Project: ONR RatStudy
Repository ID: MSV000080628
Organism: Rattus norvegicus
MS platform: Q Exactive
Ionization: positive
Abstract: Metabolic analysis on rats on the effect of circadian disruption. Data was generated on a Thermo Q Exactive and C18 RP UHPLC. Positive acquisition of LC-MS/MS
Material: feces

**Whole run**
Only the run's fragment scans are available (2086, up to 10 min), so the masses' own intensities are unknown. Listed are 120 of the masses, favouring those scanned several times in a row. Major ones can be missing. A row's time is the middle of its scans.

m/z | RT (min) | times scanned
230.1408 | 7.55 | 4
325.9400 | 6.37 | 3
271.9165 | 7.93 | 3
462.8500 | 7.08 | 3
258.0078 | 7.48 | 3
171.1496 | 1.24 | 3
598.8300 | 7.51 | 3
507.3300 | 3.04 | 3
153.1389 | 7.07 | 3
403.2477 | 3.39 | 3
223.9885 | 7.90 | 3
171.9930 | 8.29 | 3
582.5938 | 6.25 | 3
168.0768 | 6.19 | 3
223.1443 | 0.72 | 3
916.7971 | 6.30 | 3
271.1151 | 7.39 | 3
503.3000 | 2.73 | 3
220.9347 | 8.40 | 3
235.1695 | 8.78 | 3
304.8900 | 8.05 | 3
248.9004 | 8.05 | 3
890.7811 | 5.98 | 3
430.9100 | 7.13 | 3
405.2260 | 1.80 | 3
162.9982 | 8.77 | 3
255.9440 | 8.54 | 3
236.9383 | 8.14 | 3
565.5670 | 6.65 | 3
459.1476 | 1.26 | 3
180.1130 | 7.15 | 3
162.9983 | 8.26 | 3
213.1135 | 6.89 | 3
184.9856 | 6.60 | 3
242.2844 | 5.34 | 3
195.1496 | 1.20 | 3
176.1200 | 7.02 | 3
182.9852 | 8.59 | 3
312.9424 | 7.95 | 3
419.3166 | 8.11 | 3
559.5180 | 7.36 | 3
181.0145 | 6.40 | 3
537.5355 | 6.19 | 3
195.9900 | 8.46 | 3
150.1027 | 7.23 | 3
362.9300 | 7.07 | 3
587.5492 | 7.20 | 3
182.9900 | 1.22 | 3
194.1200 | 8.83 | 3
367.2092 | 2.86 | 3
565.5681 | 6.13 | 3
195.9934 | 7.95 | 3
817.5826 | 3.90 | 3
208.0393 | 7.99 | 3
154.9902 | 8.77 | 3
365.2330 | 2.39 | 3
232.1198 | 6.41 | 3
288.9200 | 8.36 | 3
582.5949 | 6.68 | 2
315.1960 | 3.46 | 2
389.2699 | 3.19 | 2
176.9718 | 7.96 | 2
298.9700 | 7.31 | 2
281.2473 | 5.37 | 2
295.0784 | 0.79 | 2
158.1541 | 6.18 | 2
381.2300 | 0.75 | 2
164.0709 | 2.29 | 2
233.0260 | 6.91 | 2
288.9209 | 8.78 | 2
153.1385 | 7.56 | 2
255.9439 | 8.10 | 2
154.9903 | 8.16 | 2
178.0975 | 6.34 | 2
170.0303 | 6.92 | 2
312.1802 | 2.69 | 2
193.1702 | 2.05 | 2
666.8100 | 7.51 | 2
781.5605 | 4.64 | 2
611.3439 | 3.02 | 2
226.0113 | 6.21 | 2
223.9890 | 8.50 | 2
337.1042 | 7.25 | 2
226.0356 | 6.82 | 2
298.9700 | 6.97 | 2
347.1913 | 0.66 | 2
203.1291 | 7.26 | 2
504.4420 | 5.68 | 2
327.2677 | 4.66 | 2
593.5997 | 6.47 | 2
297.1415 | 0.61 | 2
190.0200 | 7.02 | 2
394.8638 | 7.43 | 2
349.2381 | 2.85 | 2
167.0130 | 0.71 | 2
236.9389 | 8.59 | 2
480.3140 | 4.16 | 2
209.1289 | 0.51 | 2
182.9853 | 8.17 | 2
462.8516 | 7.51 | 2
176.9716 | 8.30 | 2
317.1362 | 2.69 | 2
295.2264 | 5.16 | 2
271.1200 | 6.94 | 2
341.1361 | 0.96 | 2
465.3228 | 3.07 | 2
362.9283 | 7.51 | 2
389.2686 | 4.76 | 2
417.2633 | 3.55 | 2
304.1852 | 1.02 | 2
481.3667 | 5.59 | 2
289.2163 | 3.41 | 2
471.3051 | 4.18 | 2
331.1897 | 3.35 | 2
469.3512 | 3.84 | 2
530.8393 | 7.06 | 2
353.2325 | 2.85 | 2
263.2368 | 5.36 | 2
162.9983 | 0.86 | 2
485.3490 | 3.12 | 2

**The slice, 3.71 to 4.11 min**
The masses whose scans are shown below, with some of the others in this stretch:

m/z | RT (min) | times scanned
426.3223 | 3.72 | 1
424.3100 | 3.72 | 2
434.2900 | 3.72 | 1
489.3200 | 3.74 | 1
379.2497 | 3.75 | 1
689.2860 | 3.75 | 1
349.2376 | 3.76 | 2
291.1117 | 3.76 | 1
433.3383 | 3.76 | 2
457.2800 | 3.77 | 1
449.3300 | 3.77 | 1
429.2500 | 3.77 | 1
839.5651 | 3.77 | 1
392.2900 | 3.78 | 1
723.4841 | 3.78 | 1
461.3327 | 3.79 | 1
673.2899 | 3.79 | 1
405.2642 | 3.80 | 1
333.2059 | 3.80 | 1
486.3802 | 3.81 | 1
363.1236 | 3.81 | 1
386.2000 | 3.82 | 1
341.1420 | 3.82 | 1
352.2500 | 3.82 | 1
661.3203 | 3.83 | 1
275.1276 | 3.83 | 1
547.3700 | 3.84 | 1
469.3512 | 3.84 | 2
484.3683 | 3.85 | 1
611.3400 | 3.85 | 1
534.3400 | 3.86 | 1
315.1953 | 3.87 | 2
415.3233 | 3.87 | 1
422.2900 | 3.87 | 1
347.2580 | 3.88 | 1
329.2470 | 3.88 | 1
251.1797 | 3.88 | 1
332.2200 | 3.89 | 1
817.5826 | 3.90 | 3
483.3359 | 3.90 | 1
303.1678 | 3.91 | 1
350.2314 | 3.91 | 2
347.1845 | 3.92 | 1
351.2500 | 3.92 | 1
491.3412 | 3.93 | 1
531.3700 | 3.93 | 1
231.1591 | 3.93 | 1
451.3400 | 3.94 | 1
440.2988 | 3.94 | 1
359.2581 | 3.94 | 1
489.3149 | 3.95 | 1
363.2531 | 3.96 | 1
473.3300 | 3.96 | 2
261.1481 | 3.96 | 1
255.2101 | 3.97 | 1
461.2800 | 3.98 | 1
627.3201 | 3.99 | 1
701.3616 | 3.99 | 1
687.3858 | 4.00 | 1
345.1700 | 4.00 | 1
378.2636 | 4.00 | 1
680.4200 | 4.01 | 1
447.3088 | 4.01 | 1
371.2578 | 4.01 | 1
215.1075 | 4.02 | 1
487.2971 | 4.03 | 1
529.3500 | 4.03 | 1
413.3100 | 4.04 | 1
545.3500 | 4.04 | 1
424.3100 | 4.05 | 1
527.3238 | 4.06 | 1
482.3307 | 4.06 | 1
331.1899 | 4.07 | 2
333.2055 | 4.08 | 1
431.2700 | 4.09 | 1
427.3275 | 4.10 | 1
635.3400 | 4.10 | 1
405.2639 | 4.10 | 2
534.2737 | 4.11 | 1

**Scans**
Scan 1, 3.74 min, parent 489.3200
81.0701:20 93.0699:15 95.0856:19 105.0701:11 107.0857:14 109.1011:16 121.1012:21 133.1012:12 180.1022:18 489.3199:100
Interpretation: C27H46NaO6+; most likely C27H46O6 as [M+Na]+. No structure assigned.

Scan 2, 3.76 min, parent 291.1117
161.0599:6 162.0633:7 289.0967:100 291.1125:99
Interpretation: Tentative formulas, best first: C18H15N2O2+, score 0.09.

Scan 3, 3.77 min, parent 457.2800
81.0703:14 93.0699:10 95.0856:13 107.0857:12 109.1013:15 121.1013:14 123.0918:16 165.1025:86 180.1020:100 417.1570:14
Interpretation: Assigned ions: 180.1020 C10H14NO2+, 165.1025 C9H13N2O+, 123.0918 C7H11N2+, 109.1013 C8H13+. Ion formula probably C25H37N4O4+.

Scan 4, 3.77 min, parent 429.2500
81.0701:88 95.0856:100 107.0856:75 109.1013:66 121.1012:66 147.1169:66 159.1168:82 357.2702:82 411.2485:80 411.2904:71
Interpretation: By mass alone: 159.1168 C12H15+, 109.1013 C8H13+, 107.0856 C8H11+, 95.0856 C7H11+, 81.0701 C6H9+.

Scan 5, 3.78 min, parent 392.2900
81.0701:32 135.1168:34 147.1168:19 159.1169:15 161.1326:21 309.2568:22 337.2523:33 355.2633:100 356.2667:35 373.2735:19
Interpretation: By mass alone: 161.1326 C12H17+, 159.1169 C12H15+, 147.1168 C11H15+, 135.1168 C10H15+, 81.0701 C6H9+.

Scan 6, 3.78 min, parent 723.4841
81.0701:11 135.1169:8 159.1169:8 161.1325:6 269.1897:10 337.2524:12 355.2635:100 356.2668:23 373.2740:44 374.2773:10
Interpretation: Ion formula probably C42H68NaO8+. Another ion of the same compound would help confirm this.

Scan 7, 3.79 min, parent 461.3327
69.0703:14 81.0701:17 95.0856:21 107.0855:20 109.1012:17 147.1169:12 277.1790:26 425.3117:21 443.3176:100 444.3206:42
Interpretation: Losses from the precursor: 2 H2O to 425.3117. By mass alone: 109.1012 C8H13+, 107.0855 C8H11+, 95.0856 C7H11+, 81.0701 C6H9+, 69.0703 C5H9+.

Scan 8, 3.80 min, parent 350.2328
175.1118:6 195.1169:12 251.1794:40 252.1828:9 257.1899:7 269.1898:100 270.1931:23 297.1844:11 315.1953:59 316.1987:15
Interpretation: Assigned product ions: 315.1953 C20H27O3+, 269.1898 C19H25O+, 251.1794 C19H23+. C20H32NO4+; most likely C20H28O4 as [M+NH4]+. No structure assigned.

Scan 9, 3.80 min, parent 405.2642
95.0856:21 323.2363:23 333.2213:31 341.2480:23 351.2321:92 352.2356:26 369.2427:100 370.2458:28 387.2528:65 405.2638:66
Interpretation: Fragment formulas: 387.2528 C24H35O4+, 369.2427 C24H33O3+, 351.2321 C24H31O2+, 341.2480 C23H33O2+, 333.2213 C24H29O+, 323.2363 C23H31O+. C24H37O5+; most likely C24H36O5 as [M+H]+. No structure assigned.
Structure candidates for C24H36O5 [M+H]+, most likely first: 12alpha-hydroxy-3,7-diketocholanic acid, CC(CCC(=O)O)C1CCC2C3C(=O)CC4CC(=O)CCC4(C)C3CC(O)C12C: 0.15; 3alpha,12alpha-Dihydroxy-6-oxo-5beta-chol-7-en-24-oic Acid, CC(CCC(=O)O)C1CCC2C3=CC(=O)C4CC(O)CCC4(C)C3CC(O)C21C: 0.09; 6,7-diketolithocholic acid, CC(CCC(=O)O)C1CCC2C3C(=O)C(=O)C4CC(O)CCC4(C)C3CCC12C: 0.04; 3alpha-Hydroxy-1,7-dioxo-5beta-cholan-24-oic Acid, CC(CCC(=O)O)C1CCC2C3C(=O)CC4CC(O)CC(=O)C4(C)C3CCC12C: 0.04; 2beta,3beta-Dihydroxy-6-oxo-5alpha-chol-7-en-24-oic acid, CC(CCC(=O)O)C1CCC2C3=CC(=O)C4CC(O)C(O)CC4(C)C3CCC21C: 0.03; other: 0.65

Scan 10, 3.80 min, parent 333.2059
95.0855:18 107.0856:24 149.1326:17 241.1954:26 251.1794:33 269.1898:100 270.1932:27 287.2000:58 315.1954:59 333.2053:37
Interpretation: Peaks explained: 315.1954 C20H27O3+, 287.2000 C19H27O2+, 269.1898 C19H25O+. C20H29O4+; most likely C20H28O4 as [M+H]+. No structure assigned.

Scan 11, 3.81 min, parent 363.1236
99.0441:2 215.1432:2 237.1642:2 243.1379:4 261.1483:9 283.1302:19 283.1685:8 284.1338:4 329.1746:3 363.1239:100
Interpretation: C17H24NaO5S+; most likely C17H24O5S as [M+Na]+. No structure assigned. Another ion of the same compound would help confirm this.

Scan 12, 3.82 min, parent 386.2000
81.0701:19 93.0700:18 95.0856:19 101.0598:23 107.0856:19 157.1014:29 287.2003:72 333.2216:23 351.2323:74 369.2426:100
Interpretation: By mass alone: 157.1014 C12H13+, 107.0856 C8H11+, 95.0856 C7H11+, 93.0700 C7H9+, 81.0701 C6H9+.

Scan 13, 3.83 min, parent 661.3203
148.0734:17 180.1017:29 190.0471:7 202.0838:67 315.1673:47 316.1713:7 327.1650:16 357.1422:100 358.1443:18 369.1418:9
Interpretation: Assigned ions: 202.0838 C10H13NNaO2+, 180.1017 C10H14NO2+. Ion formula probably C34H46N4NaO8+.

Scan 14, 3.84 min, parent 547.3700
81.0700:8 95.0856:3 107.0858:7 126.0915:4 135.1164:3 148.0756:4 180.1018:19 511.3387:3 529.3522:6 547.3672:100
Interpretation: By mass alone: 135.1164 C10H15+, 107.0858 C8H11+, 95.0856 C7H11+, 81.0700 C6H9+.

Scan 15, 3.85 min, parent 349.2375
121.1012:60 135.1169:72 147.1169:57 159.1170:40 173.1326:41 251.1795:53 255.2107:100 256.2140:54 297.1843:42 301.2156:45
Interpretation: C21H33O4+; most likely C21H32O4 as [M+H]+. No structure assigned.

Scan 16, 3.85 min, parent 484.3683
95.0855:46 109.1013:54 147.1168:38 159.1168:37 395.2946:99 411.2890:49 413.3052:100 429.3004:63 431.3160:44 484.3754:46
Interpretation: By mass alone: 159.1168 C12H15+, 147.1168 C11H15+, 109.1013 C8H13+, 95.0855 C7H11+.

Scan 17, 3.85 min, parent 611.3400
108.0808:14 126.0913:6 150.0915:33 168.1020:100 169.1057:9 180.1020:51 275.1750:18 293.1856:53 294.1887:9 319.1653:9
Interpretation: Fragments: 293.1856 C16H25N2O3+, 275.1750 C16H23N2O2+, 180.1020 C10H14NO2+, 168.1020 C9H14NO2+, 150.0915 C9H12NO+, 108.0808 C7H10N+. Ion formula probably C33H47N4O7+.

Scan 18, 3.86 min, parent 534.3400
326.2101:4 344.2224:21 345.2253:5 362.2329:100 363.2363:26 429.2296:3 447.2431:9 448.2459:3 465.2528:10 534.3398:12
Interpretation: Tentative formulas, best first: C30H48NO7+, score 0.11.

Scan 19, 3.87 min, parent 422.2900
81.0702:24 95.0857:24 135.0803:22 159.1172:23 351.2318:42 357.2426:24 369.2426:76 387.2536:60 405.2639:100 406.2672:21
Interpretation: Comes out with scan 9, and the two masses fit one molecule, C24H36O5, as [M+H]+ there and [M+NH4]+ here. That would make the ion C24H40NO5+.

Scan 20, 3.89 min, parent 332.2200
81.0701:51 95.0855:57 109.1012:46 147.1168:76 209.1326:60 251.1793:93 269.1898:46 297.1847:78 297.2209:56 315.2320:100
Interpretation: Fragment formulas: 297.1847 C20H25O2+, 251.1793 C19H23+, 147.1168 C11H15+. Ion formula probably C20H30NO3+.

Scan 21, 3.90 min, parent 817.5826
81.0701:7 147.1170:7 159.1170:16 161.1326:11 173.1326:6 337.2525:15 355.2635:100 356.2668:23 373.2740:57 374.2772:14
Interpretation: Fragments: 373.2740 C24H37O3+, 355.2635 C24H35O2+. The ion is C48H81O10+.

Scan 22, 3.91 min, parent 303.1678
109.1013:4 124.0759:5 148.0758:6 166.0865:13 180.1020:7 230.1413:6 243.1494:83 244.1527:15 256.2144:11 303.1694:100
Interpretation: Fragment formulas: 243.1494 C15H19N2O+, 180.1020 C10H14NO2+, 166.0865 C9H12NO2+, 148.0758 C9H10NO+. [M+H]+ of C17H22N2O3; a weak lead is CCC1=C(C)C(=O)NC1=Cc1[nH]c(C)c(CCC(=O)O)c1C or something close to it.
Structure candidates for C17H22N2O3 [M+H]+, most likely first: CCC1=C(C)C(=O)NC1=Cc1[nH]c(C)c(CCC(=O)O)c1C: 0.29; CCC1=C(CC)C(=Cc2[nH]cc(CCC(=O)O)c2C)NC1=O: 0.05; CCC1=C(C)C(=O)NC1=Cc1cc(C)c(CCCC(=O)O)[nH]1: 0.04; other: 0.62

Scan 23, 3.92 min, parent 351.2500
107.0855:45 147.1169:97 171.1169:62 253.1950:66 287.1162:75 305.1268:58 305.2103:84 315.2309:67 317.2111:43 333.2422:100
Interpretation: Tentative formulas, best first: C19H36NaO4+, score 0.15. By mass alone: 147.1169 C11H15+, 107.0855 C8H11+.

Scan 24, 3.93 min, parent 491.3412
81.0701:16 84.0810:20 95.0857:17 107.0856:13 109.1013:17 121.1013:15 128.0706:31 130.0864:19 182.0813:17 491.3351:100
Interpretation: By mass alone: 121.1013 C9H13+, 109.1013 C8H13+, 95.0857 C7H11+, 84.0810 C5H10N+, 81.0701 C6H9+. Possible markers: 84.0810 (lysine or pipecolate immonium).

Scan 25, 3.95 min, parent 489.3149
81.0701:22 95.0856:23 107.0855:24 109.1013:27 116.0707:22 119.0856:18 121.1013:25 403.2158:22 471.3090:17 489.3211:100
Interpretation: By mass alone: 121.1013 C9H13+, 109.1013 C8H13+, 107.0855 C8H11+, 95.0856 C7H11+, 81.0701 C6H9+.

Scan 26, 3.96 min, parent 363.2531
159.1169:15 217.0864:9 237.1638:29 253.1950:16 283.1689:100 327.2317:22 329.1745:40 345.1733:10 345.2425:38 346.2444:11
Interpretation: Peaks explained: 345.2425 C22H33O3+, 327.2317 C22H31O2+, 283.1689 C19H23O2+, 253.1950 C19H25+, 159.1169 C12H15+. C22H35O4+; most likely C22H34O4 as [M+H]+. No structure assigned.
Structure candidates for C22H34O4 [M+H]+, most likely first: CC1C(=O)OC2CC3C4CCC5CC(O)C(O)CC5(C)C4CCC3(C)C21: 0.06; CC1C(=O)OC2CC3C4CC(O)C5CC(O)CCC5(C)C4CCC3(C)C21: 0.04; CC(C(=O)O)C1CCC2C3CCC4CC(O)CCC4(C)C3C(=O)CC12C: 0.03; other: 0.87

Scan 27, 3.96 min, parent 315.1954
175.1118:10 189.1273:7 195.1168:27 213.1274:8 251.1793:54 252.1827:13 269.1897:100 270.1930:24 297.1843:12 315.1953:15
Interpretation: Elutes with scan 8, and the two masses fit one molecule, C20H28O4, as [M+NH4]+ there and [M+H-H2O]+ here. The ion is then C20H27O3+.

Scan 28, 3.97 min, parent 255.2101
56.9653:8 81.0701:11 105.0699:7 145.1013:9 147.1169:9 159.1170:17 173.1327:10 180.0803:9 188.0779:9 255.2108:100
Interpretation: The ion is C19H27+. This scan alone may not settle the call.

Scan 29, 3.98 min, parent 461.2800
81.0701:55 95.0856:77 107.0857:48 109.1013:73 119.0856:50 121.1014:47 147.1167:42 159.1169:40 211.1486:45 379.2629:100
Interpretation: Tentative formulas, best first: C29H37N2O3+, score 0.31. By mass alone: 119.0856 C9H11+, 109.1013 C8H13+, 107.0857 C8H11+, 95.0856 C7H11+, 81.0701 C6H9+.

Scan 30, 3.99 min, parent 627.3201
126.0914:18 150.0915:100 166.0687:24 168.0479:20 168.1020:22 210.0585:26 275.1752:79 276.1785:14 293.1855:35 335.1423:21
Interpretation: Peaks explained: 275.1752 C16H23N2O2+, 150.0915 C9H12NO+. Ion formula probably C33H47N4O6S+.

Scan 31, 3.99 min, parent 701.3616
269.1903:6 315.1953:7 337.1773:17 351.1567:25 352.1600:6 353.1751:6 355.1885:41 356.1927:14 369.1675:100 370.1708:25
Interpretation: Fragment formulas: 369.1675 C20H26NaO5+, 353.1751 C22H25O4+, 351.1567 C20H24NaO4+, 337.1773 C20H26NaO3+. Ion formula probably C40H54NaO9+.

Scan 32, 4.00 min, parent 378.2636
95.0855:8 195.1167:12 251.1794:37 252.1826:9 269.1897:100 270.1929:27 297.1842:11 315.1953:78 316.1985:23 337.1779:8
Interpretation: Fragment formulas: 315.1953 C20H27O3+, 269.1897 C19H25O+. C22H36NO4+; most likely C22H32O4 as [M+NH4]+. No structure assigned.

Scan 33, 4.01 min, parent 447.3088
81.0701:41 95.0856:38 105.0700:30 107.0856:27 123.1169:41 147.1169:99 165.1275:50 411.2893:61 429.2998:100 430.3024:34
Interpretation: Peaks explained: 429.2998 C27H41O4+, 147.1169 C11H15+. The ion is C27H43O5+.

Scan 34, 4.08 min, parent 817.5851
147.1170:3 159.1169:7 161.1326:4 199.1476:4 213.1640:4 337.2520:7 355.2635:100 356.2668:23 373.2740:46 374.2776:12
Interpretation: The ion is C48H81O10+.

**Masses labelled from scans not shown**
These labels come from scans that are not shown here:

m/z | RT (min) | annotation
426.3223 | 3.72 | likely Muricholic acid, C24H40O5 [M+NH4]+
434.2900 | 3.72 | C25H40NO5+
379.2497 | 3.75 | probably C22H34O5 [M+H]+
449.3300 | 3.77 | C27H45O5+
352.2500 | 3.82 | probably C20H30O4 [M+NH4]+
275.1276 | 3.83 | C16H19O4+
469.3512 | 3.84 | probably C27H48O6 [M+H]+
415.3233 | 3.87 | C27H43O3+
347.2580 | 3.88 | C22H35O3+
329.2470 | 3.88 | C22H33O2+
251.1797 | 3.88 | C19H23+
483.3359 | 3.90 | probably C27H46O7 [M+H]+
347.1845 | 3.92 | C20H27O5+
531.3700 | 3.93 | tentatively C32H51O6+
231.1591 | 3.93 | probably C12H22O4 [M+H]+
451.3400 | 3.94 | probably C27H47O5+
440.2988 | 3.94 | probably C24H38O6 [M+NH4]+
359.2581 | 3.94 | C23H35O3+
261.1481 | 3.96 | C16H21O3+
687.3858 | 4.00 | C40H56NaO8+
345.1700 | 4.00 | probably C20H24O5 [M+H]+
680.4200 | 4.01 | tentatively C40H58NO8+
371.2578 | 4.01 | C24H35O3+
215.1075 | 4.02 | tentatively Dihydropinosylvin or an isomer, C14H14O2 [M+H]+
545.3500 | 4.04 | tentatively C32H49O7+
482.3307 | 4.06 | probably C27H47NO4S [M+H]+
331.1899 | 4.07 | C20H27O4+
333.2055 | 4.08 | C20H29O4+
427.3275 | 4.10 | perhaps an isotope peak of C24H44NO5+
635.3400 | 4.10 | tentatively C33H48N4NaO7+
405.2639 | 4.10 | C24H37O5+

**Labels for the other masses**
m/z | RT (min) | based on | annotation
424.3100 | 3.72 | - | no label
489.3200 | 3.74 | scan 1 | probably C27H46O6 [M+Na]+
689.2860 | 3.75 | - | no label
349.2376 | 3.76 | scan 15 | probably C21H32O4 [M+H]+
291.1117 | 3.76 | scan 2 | no label
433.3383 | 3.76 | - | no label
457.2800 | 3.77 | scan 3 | tentatively C25H37N4O4+
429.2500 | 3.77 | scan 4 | no label
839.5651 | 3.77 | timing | probably [2M+Na]+ of the molecule that gives 426.3223 (likely Muricholic acid)
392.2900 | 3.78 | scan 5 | no label
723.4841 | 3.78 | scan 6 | tentatively C42H68NaO8+
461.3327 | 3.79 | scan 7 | no label
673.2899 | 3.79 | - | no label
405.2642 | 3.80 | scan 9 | probably C24H36O5 [M+H]+
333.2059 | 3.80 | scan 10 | probably C20H28O4 [M+H]+
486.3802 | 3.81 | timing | probably [M+NH4]+ of the molecule that gives 469.3512 (C27H48O6)
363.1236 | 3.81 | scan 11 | probably C17H24O5S [M+Na]+
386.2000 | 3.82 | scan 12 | no label
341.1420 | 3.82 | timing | probably [M+H]+ of the molecule that gives 363.1236 (C17H24O5S)
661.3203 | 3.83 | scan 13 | tentatively C34H46N4NaO8+
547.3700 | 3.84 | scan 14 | no label
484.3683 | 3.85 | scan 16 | no label
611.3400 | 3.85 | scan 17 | tentatively C33H47N4O7+
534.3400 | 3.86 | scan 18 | no label
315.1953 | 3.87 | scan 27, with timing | probably [M+H-H2O]+ of the molecule that gives 333.2059 (C20H28O4)
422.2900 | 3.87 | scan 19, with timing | probably [M+NH4]+ of the molecule that gives 405.2642 (C24H36O5)
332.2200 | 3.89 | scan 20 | tentatively C20H30NO3+
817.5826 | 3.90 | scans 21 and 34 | C48H81O10+
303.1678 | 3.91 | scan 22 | tentatively CCC1=C(C)C(=O)NC1=Cc1[nH]c(C)c(CCC(=O)O)c1C or an isomer, C17H22N2O3 [M+H]+
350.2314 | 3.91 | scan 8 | probably C20H28O4 [M+NH4]+
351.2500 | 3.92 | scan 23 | no label
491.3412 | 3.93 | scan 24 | no label
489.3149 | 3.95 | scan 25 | no label
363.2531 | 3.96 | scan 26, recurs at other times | probably C22H34O4 [M+H]+ (perhaps background, or a peak's tail)
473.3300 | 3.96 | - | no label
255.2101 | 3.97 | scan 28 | probably C19H27+
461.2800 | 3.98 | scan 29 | no label
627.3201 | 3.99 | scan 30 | tentatively C33H47N4O6S+
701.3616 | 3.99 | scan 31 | tentatively C40H54NaO9+
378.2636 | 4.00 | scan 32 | probably C22H32O4 [M+NH4]+
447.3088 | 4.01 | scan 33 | C27H43O5+
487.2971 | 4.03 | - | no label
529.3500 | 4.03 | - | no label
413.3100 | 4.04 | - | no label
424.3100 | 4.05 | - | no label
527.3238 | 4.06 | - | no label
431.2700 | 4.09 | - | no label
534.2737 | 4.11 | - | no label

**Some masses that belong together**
- At 3.72 min, 2 masses probably come from one molecule, likely Muricholic acid (C24H40O5): 426.3223 [M+NH4]+ and 839.5651 [2M+Na]+.
- At 3.80 min, 2 masses probably come from one molecule, C24H36O5: 405.2642 [M+H]+ and 422.2900 [M+NH4]+.
- At 3.80 min, 2 masses probably come from one molecule, C20H28O4: 333.2059 [M+H]+ and 315.1953 [M+H-H2O]+.
- At 3.81 min, 2 masses probably come from one molecule, C17H24O5S: 363.1236 [M+Na]+ and 341.1420 [M+H]+.
- At 3.84 min, 2 masses probably come from one molecule, C27H48O6: 469.3512 [M+H]+ and 486.3802 [M+NH4]+.